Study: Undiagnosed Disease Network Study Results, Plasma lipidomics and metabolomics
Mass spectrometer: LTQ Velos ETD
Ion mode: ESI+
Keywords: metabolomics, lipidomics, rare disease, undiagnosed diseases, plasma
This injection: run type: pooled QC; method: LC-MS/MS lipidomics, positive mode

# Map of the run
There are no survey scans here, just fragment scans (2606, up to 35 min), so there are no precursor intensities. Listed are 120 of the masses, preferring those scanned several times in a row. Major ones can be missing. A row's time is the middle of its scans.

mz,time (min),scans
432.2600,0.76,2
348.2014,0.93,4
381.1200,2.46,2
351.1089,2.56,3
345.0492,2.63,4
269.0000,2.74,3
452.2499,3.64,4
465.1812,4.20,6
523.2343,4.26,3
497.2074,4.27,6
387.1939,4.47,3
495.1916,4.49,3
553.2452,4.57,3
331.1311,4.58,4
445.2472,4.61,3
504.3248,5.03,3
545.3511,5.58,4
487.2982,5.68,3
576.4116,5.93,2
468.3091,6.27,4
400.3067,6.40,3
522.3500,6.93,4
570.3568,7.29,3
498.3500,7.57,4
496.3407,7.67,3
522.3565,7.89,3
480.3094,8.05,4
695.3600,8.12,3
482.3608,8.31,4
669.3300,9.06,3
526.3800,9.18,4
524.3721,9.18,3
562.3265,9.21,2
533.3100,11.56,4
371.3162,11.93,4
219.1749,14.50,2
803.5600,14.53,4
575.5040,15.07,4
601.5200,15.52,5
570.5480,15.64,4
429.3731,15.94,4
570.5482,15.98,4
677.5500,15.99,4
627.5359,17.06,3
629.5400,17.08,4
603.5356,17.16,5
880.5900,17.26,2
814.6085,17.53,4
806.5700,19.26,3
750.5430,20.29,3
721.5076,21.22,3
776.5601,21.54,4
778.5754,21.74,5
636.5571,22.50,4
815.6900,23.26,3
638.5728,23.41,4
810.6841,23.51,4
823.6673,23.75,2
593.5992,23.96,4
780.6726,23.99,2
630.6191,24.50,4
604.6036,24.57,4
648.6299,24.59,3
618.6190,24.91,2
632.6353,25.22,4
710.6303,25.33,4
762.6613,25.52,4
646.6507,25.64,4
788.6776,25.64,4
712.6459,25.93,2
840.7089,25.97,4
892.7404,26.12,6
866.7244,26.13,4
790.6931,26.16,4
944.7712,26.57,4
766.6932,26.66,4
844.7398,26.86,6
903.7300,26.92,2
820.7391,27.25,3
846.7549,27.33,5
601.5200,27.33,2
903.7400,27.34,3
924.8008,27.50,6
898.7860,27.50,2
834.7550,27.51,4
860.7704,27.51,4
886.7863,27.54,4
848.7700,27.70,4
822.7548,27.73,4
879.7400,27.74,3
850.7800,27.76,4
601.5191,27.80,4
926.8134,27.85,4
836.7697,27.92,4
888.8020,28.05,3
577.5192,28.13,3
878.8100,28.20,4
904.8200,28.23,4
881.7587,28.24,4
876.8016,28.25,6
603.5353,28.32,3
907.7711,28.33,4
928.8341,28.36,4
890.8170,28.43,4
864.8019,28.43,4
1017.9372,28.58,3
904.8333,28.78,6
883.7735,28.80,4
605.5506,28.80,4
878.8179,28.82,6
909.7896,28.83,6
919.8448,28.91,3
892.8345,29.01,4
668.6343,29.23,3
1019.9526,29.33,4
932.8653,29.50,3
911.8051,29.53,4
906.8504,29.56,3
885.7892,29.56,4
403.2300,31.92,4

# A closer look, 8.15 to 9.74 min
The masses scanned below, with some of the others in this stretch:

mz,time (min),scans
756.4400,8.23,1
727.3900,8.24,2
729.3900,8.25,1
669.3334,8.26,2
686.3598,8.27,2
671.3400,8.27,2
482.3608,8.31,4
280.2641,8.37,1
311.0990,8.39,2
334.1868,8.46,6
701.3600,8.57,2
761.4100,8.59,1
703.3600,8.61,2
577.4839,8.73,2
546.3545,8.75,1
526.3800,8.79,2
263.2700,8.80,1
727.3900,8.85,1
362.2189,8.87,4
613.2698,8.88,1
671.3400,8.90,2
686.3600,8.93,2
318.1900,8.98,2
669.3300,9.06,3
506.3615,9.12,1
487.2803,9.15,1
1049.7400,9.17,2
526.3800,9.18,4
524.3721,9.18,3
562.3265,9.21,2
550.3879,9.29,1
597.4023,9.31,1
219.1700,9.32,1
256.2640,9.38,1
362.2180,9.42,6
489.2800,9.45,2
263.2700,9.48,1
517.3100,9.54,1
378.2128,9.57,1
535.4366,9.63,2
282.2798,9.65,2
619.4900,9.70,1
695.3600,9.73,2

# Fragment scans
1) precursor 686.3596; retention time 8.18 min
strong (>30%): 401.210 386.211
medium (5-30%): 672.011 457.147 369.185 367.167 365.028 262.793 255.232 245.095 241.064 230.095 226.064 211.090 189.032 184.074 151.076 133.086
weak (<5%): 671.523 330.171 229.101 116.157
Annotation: Small ions: 151.076 C9H11O2+, 133.086 C6H13O3+.

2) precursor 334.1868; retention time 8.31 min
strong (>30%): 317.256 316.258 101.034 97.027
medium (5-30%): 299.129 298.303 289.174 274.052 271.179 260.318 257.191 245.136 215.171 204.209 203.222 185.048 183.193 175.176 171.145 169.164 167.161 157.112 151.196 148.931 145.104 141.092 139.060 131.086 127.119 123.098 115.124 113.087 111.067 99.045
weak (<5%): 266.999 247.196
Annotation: Small ions: 141.092 C8H13O2+, 131.086 C10H11+, 111.067 C4H7N4+, 101.034 C3H5N2O2+, 99.045 C5H7O2+.

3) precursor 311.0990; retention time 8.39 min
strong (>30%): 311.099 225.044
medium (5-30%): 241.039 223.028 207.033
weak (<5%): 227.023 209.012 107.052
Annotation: Likely siloxane background ion. Confidence 0.95.

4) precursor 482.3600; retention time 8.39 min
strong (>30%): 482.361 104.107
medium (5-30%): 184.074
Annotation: Tentatively the lipid LPC O-16:0 (C24H52NO6P, [M+H]+). Confidence 0.67.
Fragment ions: 482.361 C24H53NO6P+ (precursor); 184.074 C5H15NO4P+; 104.107 C5H14NO+

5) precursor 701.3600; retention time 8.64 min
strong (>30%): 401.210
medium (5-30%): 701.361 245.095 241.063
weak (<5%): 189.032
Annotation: Ion formula probably C35H59O10P2+. Confidence 0.75.
Fragment ions: 701.361 C35H59O10P2+ (precursor); 401.210 C20H34O6P+; 245.095 C11H18O4P+; 241.063 C11H14O4P+; 189.032 C7H10O4P+

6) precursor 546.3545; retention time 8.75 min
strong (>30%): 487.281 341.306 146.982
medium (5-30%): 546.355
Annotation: Likely the lipid LPC 18:0 (C26H54NO7P, [M+Na]+). Confidence 0.74.
Fragment ions: 546.355 C26H54NNaO7P+ (precursor); 487.281 C23H45NaO7P+ (C3H9N lost); 341.306 C21H41O3+; 146.982 C2H5NaO4P+

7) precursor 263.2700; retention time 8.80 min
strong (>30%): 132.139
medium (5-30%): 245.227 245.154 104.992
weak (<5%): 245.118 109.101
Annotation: Ion formula probably C14H35N2O2+. Confidence 0.74.
Fragment ions: 132.139 C7H18NO+; 109.101 C8H13+

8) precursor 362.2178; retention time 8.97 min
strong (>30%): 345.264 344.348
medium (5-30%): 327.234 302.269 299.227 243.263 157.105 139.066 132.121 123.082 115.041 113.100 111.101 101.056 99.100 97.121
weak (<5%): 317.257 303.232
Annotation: Ion formula C17H32NO7+; adduct and structure open. A better scan would help confirm this.

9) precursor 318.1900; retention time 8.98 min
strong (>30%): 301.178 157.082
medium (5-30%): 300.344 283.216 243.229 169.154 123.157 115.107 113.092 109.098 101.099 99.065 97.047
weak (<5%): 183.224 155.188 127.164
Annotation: Ion formula C15H28NO6+; adduct and structure open. A better scan would help confirm this. Some main peaks are unassigned, so the spectrum may be mixed.

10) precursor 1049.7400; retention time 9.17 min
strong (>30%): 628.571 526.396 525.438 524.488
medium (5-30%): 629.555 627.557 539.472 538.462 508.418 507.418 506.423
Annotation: Ion formula probably C52H109N2O14P2+. What was isolated is the M+2 isotope of that ion.

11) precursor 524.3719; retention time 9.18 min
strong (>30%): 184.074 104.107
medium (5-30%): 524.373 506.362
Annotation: Lipid: LPC 18:0 (C26H54NO7P, [M+H]+).
Fragment ions: 524.373 C26H55NO7P+ (precursor); 506.362 C26H53NO6P+ (H2O lost); 184.074 C5H15NO4P+; 104.107 C5H14NO+

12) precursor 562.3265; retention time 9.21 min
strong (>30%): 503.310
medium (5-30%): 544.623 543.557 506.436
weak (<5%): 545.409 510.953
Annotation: Appears at about the same time as scan 11, and the two masses fit one molecule, C26H54NO7P, as [M+H]+ there and [M+K]+ here. That would make the ion C26H54KNO7P+.

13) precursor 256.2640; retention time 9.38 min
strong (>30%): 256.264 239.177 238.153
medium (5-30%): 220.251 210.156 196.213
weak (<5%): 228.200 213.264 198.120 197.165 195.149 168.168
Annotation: Ion formula probably C16H34NO+. A better scan would help confirm this. Some main peaks are unassigned, so the spectrum may be mixed.

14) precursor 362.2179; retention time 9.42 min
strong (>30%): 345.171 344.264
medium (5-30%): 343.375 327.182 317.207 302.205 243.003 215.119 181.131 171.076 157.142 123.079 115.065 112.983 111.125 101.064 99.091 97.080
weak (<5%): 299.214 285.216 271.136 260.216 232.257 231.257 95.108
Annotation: Ion formula C17H32NO7+; adduct and structure open. A better scan would help confirm this.

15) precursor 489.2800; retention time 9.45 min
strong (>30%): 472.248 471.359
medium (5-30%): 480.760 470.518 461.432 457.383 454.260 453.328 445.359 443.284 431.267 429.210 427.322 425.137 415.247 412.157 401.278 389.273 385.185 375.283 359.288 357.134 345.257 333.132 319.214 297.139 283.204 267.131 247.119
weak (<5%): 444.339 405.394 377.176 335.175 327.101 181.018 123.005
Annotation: Ion formula probably C26H42NaO7+. A better scan would help confirm this.

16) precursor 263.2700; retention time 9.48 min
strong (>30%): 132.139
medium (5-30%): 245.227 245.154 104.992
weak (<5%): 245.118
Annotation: Ion formula probably C14H35N2O2+. Confidence 0.74.
Fragment ions: 132.139 C7H18NO+

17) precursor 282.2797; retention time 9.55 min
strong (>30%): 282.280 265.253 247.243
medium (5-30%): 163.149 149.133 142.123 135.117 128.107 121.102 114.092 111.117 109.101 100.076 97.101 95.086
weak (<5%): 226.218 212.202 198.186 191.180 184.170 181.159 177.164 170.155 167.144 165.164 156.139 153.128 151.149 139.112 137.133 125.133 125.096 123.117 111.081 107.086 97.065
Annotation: Tentatively the lipid FA 18:1 amide (C18H35NO, [M+H]+). Confidence 0.53.
Fragment ions: 282.280 C18H36NO+ (precursor); 265.253 C18H33O+ (NH3 lost); 247.243 C18H31+ (H2O + NH3 lost); 226.218 C14H28NO+ (C4H8 lost); 212.202 C13H26NO+ (C5H10 lost); 198.186 C12H24NO+ (C6H12 lost); 184.170 C11H22NO+ (C7H14 lost); 181.159 C12H21O+; 170.155 C10H20NO+; 167.144 C11H19O+; 165.164 C12H21+; 156.139 C9H18NO+; 153.128 C10H17O+; 151.149 C11H19+; 149.133 C11H17+; 142.123 C8H16NO+; 139.112 C9H15O+; 137.133 C10H17+; 135.117 C10H15+; 128.107 C7H14NO+; 125.133 C9H17+; 125.096 C8H13O+; 123.117 C9H15+; 121.102 C9H13+; 114.092 C6H12NO+; 111.117 C8H15+; 111.081 C7H11O+; 109.101 C8H13+; 107.086 C8H11+; 100.076 C5H10NO+; 97.101 C7H13+; 97.065 C6H9O+; 95.086 C7H11+

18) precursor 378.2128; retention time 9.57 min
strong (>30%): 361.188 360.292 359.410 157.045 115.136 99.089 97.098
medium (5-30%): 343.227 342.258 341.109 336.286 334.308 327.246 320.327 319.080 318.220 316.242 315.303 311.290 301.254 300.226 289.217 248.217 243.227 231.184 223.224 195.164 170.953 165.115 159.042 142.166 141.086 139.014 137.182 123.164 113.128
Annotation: Neutral losses: NH3 to 361.188. Small ions: 139.014 C5H3N2O3+.

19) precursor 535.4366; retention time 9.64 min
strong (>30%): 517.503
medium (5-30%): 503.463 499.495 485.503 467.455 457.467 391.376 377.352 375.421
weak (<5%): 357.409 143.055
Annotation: Ion formula probably C33H59O5+. A better scan would help confirm this. Some main peaks are unassigned, so the spectrum may be mixed.

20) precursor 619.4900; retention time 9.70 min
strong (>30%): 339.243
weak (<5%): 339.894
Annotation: Ion formula probably C36H68NaO6+. A better scan would help confirm this.

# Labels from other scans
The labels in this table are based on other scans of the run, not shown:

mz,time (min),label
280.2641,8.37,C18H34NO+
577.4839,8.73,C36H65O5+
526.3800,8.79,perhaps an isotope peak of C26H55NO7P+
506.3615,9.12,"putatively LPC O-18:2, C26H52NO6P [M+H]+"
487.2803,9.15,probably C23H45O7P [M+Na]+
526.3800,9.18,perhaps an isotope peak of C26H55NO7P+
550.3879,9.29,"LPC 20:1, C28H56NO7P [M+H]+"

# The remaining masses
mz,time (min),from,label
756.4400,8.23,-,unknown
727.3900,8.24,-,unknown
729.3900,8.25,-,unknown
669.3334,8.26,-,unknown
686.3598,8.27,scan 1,unknown
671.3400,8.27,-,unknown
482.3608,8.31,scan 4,"tentatively LPC O-16:0, C24H52NO6P [M+H]+"
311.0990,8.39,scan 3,probably a siloxane background ion
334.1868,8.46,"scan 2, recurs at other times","unknown (perhaps background, or a peak's tail)"
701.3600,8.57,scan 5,tentatively C35H59O10P2+
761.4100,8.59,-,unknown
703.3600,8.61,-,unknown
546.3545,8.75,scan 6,"likely LPC 18:0, C26H54NO7P [M+Na]+"
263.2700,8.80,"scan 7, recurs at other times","tentatively C14H35N2O2+ (perhaps background, or a peak's tail)"
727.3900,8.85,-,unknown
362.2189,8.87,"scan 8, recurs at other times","probably C17H32NO7+ (perhaps background, or a peak's tail)"
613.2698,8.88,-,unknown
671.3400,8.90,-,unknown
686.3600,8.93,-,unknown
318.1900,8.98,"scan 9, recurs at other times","probably C15H28NO6+ (the spectrum may be mixed) (perhaps background, or a peak's tail)"
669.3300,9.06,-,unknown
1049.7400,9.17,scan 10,perhaps an isotope peak of C52H109N2O14P2+
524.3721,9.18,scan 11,"LPC 18:0, C26H54NO7P [M+H]+"
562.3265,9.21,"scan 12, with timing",probably [M+K]+ of the molecule that gives 524.3721 (LPC 18:0)
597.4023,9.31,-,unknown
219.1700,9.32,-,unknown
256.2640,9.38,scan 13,tentatively C16H34NO+ (the spectrum may be mixed)
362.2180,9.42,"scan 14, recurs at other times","probably C17H32NO7+ (perhaps background, or a peak's tail)"
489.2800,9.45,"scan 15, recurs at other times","tentatively C26H42NaO7+ (perhaps background, or a peak's tail)"
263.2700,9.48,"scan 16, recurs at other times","tentatively C14H35N2O2+ (perhaps background, or a peak's tail)"
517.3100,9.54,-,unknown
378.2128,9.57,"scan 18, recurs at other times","unknown (perhaps background, or a peak's tail)"
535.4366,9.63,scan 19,tentatively C33H59O5+ (the spectrum may be mixed)
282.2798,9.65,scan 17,"tentatively FA 18:1 amide, C18H35NO [M+H]+, usually a lab contaminant"
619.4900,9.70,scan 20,tentatively C36H68NaO6+
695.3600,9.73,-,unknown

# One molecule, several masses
- At 9.18 min, 2 masses probably come from one molecule, LPC 18:0 (C26H54NO7P): 524.3721 [M+H]+ and 562.3265 [M+K]+.